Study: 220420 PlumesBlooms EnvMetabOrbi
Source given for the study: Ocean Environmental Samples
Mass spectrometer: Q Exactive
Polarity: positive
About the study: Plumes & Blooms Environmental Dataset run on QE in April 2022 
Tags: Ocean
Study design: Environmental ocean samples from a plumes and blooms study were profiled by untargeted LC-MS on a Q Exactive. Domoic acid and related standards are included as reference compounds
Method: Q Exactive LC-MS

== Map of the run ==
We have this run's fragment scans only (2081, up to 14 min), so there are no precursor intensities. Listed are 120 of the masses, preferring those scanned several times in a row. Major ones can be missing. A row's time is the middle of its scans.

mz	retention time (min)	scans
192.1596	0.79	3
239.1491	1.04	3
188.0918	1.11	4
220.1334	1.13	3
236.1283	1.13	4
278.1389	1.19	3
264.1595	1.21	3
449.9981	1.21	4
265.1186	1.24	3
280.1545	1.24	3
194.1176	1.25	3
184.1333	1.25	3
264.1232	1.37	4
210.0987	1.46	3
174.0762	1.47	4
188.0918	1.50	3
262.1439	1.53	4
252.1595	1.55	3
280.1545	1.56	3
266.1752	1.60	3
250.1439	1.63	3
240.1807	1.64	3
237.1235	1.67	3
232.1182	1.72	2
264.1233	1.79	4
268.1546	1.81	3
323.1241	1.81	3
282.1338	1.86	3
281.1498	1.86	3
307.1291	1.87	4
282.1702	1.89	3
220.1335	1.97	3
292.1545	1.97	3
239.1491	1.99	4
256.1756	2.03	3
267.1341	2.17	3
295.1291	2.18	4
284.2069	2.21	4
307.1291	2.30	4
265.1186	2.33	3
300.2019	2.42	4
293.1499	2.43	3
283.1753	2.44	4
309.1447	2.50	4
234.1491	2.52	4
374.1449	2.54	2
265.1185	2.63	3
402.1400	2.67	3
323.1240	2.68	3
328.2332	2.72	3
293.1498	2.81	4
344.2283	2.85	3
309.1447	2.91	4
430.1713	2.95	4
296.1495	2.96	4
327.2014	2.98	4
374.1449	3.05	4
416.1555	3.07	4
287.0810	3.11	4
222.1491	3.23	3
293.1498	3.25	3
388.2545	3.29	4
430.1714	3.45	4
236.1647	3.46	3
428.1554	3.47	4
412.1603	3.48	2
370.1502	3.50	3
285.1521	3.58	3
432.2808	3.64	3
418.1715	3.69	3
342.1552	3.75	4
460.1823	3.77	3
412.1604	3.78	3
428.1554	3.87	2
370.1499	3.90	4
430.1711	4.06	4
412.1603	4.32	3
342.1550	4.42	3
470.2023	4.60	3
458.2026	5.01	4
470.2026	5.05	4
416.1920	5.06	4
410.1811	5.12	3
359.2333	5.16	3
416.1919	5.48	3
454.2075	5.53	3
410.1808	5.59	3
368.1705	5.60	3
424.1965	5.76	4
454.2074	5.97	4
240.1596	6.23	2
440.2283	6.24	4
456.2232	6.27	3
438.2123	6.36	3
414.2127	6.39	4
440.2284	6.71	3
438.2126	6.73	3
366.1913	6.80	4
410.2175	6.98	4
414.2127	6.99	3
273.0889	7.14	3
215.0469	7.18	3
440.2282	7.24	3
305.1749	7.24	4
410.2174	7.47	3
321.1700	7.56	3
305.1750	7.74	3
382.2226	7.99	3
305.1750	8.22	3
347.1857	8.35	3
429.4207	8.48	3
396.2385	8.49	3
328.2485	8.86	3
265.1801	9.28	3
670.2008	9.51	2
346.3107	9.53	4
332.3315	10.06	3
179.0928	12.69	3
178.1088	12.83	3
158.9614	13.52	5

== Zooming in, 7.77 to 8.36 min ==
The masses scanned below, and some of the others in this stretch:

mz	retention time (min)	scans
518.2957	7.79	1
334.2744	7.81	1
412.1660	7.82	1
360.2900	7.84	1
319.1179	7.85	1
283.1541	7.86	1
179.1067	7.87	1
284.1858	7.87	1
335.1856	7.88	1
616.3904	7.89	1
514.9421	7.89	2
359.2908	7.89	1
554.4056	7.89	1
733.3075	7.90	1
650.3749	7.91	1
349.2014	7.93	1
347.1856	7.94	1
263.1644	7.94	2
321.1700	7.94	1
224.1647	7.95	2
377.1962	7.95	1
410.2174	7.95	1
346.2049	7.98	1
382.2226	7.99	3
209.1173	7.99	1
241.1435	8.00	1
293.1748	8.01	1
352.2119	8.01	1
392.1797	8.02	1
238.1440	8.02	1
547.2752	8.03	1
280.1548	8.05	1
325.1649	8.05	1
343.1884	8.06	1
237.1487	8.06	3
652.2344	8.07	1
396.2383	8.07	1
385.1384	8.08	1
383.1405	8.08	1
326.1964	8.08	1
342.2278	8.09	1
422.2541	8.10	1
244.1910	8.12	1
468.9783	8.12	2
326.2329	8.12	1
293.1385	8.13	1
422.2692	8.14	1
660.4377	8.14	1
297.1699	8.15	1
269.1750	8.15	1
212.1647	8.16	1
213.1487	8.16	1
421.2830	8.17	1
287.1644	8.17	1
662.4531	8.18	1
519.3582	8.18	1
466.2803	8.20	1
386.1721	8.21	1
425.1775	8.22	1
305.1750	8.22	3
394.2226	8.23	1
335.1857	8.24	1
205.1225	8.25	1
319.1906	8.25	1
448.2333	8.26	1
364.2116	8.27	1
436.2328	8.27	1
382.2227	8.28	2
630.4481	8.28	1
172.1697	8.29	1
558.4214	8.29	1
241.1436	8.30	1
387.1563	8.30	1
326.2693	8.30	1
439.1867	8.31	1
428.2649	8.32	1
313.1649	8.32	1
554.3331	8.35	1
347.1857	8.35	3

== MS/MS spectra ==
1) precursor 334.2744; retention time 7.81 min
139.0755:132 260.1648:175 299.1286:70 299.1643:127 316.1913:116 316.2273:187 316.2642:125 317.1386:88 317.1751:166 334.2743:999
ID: Losses from the precursor: H2O to 316.2642. Best ion formula, uncertain: C21H36NO2+.

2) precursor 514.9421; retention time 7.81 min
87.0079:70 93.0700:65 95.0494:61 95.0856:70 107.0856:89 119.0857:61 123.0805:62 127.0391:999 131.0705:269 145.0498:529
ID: Fragments: 145.0498 C6H9O4+, 131.0705 C6H11O3+, 127.0391 C6H7O3+. Formula C11H16BrF3O12 ([M+K]+), rings plus double bonds: 2. No structure assigned.

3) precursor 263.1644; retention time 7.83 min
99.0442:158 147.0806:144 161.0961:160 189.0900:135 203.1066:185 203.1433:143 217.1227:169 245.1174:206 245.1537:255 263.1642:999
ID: The ion is C16H23O3+. (p = 1.00)

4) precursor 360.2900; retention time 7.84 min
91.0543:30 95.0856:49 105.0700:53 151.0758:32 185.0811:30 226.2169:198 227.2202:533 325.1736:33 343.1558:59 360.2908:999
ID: Small ions: 151.0758 C9H11O2+, 105.0700 C8H9+, 95.0856 C7H11+, 91.0543 C7H7+.

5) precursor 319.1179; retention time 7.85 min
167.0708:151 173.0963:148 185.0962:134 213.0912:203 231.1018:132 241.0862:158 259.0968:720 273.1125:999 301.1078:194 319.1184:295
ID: Assigned product ions: 301.1078 C17H17O5+, 273.1125 C16H17O4+, 259.0968 C15H15O4+, 241.0862 C15H13O3+, 213.0912 C14H13O2+, 167.0708 C9H11O3+. Ion C17H19O6+, likely [M+H]+ of C17H18O6; structure open. (p = 0.85)

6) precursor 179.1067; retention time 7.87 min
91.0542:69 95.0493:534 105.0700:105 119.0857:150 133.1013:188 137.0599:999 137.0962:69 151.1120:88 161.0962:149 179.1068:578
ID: Peaks explained: 137.0599 C8H9O2+, 95.0493 C6H7O+. The ion is C11H15O2+. (p = 1.00)

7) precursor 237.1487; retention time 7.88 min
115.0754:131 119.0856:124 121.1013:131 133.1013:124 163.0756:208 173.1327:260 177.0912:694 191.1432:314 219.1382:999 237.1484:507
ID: Fragment formulas: 219.1382 C14H19O2+, 191.1432 C13H19O+, 177.0912 C11H13O2+, 173.1327 C13H17+, 163.0756 C10H11O2+, 121.1013 C9H13+. Ion C14H21O3+, likely [M+H]+ of C14H20O3; structure open. (p = 0.92)

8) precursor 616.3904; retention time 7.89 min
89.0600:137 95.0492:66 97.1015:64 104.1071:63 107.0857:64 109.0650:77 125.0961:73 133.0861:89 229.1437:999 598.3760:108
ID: Candidate ion formulas, none certain: C28H58NO13+ 0.80. Under C28H58NO13+: assigned product ions: 229.1437 C12H21O4+, 89.0600 C4H9O2+.

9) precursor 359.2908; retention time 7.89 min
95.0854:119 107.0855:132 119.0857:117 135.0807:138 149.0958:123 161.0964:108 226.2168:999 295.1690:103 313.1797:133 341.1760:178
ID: Small ions: 135.0807 C9H11O+, 119.0857 C9H11+, 107.0855 C8H11+, 95.0854 C7H11+. Candidate ion formulas, none certain: C19H39N2O4+ 0.37.

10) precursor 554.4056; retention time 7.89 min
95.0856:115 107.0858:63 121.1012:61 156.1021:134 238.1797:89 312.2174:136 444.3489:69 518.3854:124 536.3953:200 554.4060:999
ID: Fragment formulas: 536.3953 C31H54NO6+, 518.3854 C31H52NO5+, 312.2174 C17H30NO4+, 238.1797 C14H24NO2+, 156.1021 C8H14NO2+, 95.0856 C7H11+. The ion is C31H56NO7+. (p = 0.91)

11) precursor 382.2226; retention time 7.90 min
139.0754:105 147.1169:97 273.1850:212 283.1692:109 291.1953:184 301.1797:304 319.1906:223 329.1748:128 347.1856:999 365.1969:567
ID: Peaks explained: 365.1969 C20H29O6+, 347.1856 C20H27O5+. Ion C20H32NO6+, likely [M+NH4]+ of C20H28O6; structure open. (p = 1.00)

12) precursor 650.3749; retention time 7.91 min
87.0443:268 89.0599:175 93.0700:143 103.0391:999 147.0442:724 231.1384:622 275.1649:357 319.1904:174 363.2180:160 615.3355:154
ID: Assigned ions: 147.0442 C9H7O2+, 103.0391 C4H7O3+. Ion C31H56NO13+, likely [M+NH4]+ of C31H52O13; structure open. (p = 0.95)

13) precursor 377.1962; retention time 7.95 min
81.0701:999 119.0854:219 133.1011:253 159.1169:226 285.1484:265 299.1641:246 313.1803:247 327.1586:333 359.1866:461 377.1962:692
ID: Fragments: 359.1866 C21H27O5+, 327.1586 C20H23O4+, 313.1803 C20H25O3+, 285.1484 C18H21O3+, 133.1011 C10H13+, 81.0701 C6H9+. The ion is C21H29O6+. (p = 1.00)

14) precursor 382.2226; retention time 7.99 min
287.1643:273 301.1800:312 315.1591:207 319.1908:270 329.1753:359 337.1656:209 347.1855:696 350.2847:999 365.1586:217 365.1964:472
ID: Losses from the precursor: NH3 to 365.1964, H2O + NH3 to 347.1855, C2H7N to 337.1656. Fragments: 365.1964 C20H29O6+, 347.1855 C20H27O5+, 329.1753 C20H25O4+, 319.1908 C19H27O4+, 301.1800 C19H25O3+, 287.1643 C18H23O3+. Ion C20H32NO6+, likely [M+NH4]+ of C20H28O6; structure open. (p = 0.95)

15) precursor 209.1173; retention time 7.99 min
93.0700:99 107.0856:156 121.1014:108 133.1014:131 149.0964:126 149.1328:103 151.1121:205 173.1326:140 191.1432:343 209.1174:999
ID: Losses from the precursor: C2H4O2 to 149.0964. Peaks explained: 151.1121 C10H15O+, 133.1014 C10H13+, 107.0856 C8H11+. The ion is C12H17O3+. Possibly formed in the source. (p = 0.99)

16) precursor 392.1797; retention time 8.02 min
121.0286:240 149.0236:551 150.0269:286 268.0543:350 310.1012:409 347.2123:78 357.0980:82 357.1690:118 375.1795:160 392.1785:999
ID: Not annotated.

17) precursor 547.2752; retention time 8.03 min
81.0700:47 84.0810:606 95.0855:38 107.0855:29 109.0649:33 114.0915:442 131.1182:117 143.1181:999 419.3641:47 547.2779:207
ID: Small ions: 143.1181 C7H15N2O+, 131.1182 C6H15N2O+, 114.0915 C6H12NO+, 84.0810 C5H10N+. Often a marker: 84.0810 (lysine or pipecolate immonium); isomers are possible. Candidate ion formulas, none certain: C39H35N2O+ 0.48.

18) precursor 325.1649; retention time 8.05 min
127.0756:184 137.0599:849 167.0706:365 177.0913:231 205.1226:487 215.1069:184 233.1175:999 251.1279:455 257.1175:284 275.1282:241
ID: Fragment formulas: 251.1279 C14H19O4+, 233.1175 C14H17O3+, 205.1226 C13H17O2+, 137.0599 C8H9O2+. Ion C17H25O6+, likely [M+H]+ of C17H24O6; structure open. (p = 0.86)

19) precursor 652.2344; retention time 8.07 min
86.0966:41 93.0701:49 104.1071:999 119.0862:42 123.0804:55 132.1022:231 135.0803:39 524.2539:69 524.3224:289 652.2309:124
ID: Small ions: 132.1022 C6H14NO2+, 123.0804 C8H11O+, 104.1071 C5H14NO+. Often a marker: 104.1071 (choline); isomers are possible.

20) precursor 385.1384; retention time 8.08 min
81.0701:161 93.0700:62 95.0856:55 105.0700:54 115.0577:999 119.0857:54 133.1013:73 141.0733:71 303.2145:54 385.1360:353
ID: Small ions: 133.1013 C10H13+, 105.0700 C8H9+, 95.0856 C7H11+, 93.0700 C7H9+, 81.0701 C6H9+.

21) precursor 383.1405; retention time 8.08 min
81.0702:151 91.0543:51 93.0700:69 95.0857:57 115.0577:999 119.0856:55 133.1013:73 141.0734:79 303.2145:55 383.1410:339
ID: Small ions: 133.1013 C10H13+, 119.0856 C9H11+, 95.0857 C7H11+, 93.0700 C7H9+, 81.0702 C6H9+.

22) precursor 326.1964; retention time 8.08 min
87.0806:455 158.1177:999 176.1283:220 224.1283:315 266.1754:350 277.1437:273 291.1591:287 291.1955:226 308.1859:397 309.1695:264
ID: Assigned ions: 308.1859 C17H26NO4+, 266.1754 C15H24NO3+, 158.1177 C8H16NO2+, 87.0806 C5H11O+. The ion is C17H28NO5+. (p = 0.98)

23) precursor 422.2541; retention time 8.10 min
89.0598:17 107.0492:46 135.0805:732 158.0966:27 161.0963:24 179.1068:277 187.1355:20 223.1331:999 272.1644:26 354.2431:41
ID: Fragment formulas: 223.1331 C13H19O3+, 179.1068 C11H15O2+, 135.0805 C9H11O+, 107.0492 C7H7O+. The ion is C23H36NO6+. (p = 1.00) Likely class: Benzene and substituted derivatives.

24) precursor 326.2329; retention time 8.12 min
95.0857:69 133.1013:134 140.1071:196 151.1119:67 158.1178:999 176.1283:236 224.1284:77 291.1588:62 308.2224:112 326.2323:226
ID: Peaks explained: 176.1283 C8H18NO3+, 158.1178 C8H16NO2+, 140.1071 C8H14NO+. The ion is C18H32NO4+. (p = 1.00)

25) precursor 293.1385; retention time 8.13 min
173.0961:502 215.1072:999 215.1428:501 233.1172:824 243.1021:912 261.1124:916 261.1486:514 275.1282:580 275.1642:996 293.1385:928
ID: Assigned product ions: 261.1124 C15H17O4+, 243.1021 C15H15O3+, 233.1172 C14H17O3+, 215.1072 C14H15O2+. The ion is C16H21O5+. (p = 1.00)

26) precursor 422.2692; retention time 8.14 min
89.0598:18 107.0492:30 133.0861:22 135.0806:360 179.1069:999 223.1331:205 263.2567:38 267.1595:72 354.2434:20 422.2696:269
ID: Fragments: 223.1331 C13H19O3+, 179.1069 C11H15O2+, 135.0806 C9H11O+. Best ion formula, uncertain: C27H36NO3+. (p = 0.55)

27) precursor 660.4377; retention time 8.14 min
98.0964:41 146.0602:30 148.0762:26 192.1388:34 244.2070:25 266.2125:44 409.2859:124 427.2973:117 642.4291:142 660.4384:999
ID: Assigned ions: 642.4291 C40H56N3O4+, 409.2859 C26H37N2O2+. Best ion formula, uncertain: C40H58N3O5+. (p = 0.67)

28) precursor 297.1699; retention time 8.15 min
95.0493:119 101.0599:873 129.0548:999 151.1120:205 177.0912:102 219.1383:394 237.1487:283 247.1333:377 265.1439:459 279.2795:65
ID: Assigned product ions: 265.1439 C15H21O4+, 129.0548 C6H9O3+, 101.0599 C5H9O2+. The ion is C16H25O5+. (p = 1.00)

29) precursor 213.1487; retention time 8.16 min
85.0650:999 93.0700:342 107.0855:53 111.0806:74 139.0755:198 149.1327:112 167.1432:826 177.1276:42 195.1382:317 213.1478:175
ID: Fragment formulas: 167.1432 C11H19O+, 85.0650 C5H9O+. Ion C12H21O3+, likely [M+H]+ of C12H20O3; structure open. (p = 0.98)

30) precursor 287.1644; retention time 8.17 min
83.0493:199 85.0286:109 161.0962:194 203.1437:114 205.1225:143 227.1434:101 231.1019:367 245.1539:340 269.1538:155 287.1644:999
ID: The ion is C18H23O3+. (p = 0.99)

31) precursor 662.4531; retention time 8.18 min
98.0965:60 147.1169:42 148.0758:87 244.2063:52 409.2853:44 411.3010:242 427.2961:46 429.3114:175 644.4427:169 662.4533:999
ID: Losses from the precursor: H2O to 644.4427. Assigned product ions: 644.4427 C40H58N3O4+, 429.3114 C26H41N2O3+, 411.3010 C26H39N2O2+, 148.0758 C9H10NO+. Best ion formula, uncertain: C40H60N3O5+. (p = 0.81)

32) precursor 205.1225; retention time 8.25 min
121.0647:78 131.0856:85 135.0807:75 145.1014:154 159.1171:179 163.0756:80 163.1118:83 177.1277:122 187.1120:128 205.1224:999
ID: Peaks explained: 187.1120 C13H15O+, 177.1277 C12H17O+, 159.1171 C12H15+, 145.1014 C11H13+. The ion is C13H17O2+. (p = 1.00)

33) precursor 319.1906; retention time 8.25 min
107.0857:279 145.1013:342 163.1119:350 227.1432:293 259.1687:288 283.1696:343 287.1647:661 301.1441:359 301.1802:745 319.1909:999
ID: Fragments: 301.1802 C19H25O3+, 287.1647 C18H23O3+, 163.1119 C11H15O+. The ion is C19H27O4+. (p = 0.99)

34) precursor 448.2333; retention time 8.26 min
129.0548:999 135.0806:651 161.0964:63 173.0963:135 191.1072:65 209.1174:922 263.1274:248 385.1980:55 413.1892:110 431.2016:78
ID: Assigned product ions: 209.1174 C12H17O3+, 135.0806 C9H11O+, 129.0548 C6H9O3+. Ion C24H34NO7+, likely [M+NH4]+ of C24H30O7; structure open. (p = 0.99). Likely class: Benzene and substituted derivatives.
Possible structures for C24H30O7 [M+NH4]+ (probability):
  C=CC(=O)OCC(O)COc1ccc(C(C)(C)c2ccc(OCC(O)CO)cc2)cc1 (in silico): 16%
  something else: 84%

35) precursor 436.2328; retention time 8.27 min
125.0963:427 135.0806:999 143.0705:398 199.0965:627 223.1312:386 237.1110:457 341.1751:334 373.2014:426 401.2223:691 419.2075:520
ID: Losses from the precursor: NH3 to 419.2075. Ion C23H34NO7+, likely [M+NH4]+ of C23H30O7; structure open. A better scan would help confirm this. (p = 0.86)

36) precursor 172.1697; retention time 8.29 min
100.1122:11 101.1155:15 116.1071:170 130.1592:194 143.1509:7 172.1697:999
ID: Assigned ions: 130.1592 C8H20N+, 116.1071 C6H14NO+, 100.1122 C6H14N+. Ion C10H22NO+, likely [M+H]+ of C10H21NO; structure open. (p = 0.92). Likely class: Carboxylic acids and derivatives.
Possible structures for C10H21NO [M+H]+ (probability):
  N,N-Dibutylacetamide, CCCCN(CCCC)C(C)=O: 28%
  something else: 72%

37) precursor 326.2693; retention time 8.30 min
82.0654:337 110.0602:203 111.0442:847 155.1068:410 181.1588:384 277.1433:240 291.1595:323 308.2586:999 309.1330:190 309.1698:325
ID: Fragments: 308.2586 C19H34NO2+, 181.1588 C12H21O+, 155.1068 C9H15O2+, 111.0442 C6H7O2+. The ion is C19H36NO3+. (p = 0.99)

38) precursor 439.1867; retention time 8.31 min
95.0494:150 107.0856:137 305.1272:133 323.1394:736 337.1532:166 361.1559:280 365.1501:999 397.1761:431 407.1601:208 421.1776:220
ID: Fragments: 397.1761 C22H25N2O5+, 365.1501 C21H21N2O4+, 323.1394 C19H19N2O3+. Ion C24H27N2O6+, likely [M+H]+ of C24H26N2O6; structure open. (p = 0.89)

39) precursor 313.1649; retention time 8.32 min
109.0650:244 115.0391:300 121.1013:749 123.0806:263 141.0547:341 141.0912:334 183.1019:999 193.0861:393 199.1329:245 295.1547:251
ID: Assigned product ions: 193.0861 C11H13O3+, 183.1019 C10H15O3+, 141.0547 C7H9O3+, 121.1013 C9H13+. Ion C16H25O6+, likely [M+H]+ of C16H24O6; structure open. (p = 0.86)

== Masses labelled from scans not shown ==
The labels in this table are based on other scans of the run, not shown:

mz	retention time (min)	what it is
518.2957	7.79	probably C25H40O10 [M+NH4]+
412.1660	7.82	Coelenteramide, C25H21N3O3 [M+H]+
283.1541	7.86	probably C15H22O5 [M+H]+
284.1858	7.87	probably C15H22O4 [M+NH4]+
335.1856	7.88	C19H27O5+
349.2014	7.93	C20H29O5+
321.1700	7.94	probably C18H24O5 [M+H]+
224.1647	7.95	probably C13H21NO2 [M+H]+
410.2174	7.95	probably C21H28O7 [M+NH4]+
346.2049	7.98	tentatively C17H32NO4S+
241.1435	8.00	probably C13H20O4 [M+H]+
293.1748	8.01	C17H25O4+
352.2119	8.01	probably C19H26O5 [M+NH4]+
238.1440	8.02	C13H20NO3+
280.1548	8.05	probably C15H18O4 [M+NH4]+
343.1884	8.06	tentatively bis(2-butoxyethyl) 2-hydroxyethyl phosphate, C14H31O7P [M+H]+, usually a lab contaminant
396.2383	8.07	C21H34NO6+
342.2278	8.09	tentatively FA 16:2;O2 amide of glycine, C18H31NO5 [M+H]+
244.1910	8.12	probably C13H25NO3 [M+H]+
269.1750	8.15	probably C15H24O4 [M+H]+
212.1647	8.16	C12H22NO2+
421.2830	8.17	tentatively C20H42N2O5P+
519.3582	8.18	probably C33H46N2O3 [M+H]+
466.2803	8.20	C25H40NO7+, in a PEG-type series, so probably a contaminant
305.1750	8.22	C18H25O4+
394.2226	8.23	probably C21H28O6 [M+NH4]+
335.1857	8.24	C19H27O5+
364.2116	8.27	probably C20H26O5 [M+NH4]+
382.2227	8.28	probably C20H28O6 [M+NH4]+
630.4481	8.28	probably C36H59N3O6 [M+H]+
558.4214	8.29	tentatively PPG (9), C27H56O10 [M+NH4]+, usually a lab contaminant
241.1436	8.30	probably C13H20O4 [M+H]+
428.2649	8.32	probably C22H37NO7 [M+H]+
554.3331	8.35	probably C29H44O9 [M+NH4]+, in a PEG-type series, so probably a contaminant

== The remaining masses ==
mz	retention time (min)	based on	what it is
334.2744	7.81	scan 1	tentatively C21H36NO2+
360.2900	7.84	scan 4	unassigned
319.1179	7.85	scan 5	probably C17H18O6 [M+H]+
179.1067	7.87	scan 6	C11H15O2+
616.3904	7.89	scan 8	unassigned
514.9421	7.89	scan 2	probably C11H16BrF3O12 [M+K]+
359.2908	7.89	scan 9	unassigned
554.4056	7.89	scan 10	C31H56NO7+
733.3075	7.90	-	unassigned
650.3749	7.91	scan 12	probably C31H52O13 [M+NH4]+
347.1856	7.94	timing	probably [M+H-H2O]+ of the molecule that gives 382.2226 (C20H28O6)
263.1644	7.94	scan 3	C16H23O3+
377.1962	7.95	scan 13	C21H29O6+
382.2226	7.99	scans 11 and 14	probably C20H28O6 [M+NH4]+
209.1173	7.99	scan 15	C12H17O3+
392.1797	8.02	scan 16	unassigned
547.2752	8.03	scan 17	unassigned
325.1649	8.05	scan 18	probably C17H24O6 [M+H]+
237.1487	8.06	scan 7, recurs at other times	probably C14H20O3 [M+H]+ (perhaps background, or a peak's tail)
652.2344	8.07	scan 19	unassigned
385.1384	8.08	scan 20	unassigned
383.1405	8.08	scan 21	unassigned
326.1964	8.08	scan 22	C17H28NO5+
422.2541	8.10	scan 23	C23H36NO6+, in a PEG-type series, so probably a contaminant
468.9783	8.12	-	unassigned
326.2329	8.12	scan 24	C18H32NO4+
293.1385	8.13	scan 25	C16H21O5+
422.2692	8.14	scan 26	tentatively C27H36NO3+
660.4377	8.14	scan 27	tentatively C40H58N3O5+
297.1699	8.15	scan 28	C16H25O5+
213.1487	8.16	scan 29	probably C12H20O3 [M+H]+
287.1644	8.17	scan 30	C18H23O3+
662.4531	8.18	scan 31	tentatively C40H60N3O5+
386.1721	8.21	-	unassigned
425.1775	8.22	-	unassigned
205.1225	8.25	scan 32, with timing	probably [M+H-2H2O]+ of the molecule that gives 241.1436 (C13H20O4)
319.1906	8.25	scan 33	C19H27O4+
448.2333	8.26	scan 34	probably C24H30O7 [M+NH4]+
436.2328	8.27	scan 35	probably C23H30O7 [M+NH4]+
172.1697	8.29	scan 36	probably C10H21NO [M+H]+
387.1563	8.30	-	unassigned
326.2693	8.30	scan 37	C19H36NO3+
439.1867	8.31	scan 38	probably C24H26N2O6 [M+H]+
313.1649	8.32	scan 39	probably C16H24O6 [M+H]+
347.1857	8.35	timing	probably [M+H-H2O]+ of the molecule that gives 382.2227 (C20H28O6)

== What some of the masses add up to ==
- At 7.99 min, 2 masses probably come from one molecule, C20H28O6: 382.2226 [M+NH4]+ and 347.1856 [M+H-H2O]+.
- At 8.28 min, 2 masses probably come from one molecule, C20H28O6: 382.2227 [M+NH4]+ and 347.1857 [M+H-H2O]+.
- At 8.30 min, 2 masses probably come from one molecule, C13H20O4: 241.1436 [M+H]+ and 205.1225 [M+H-2H2O]+.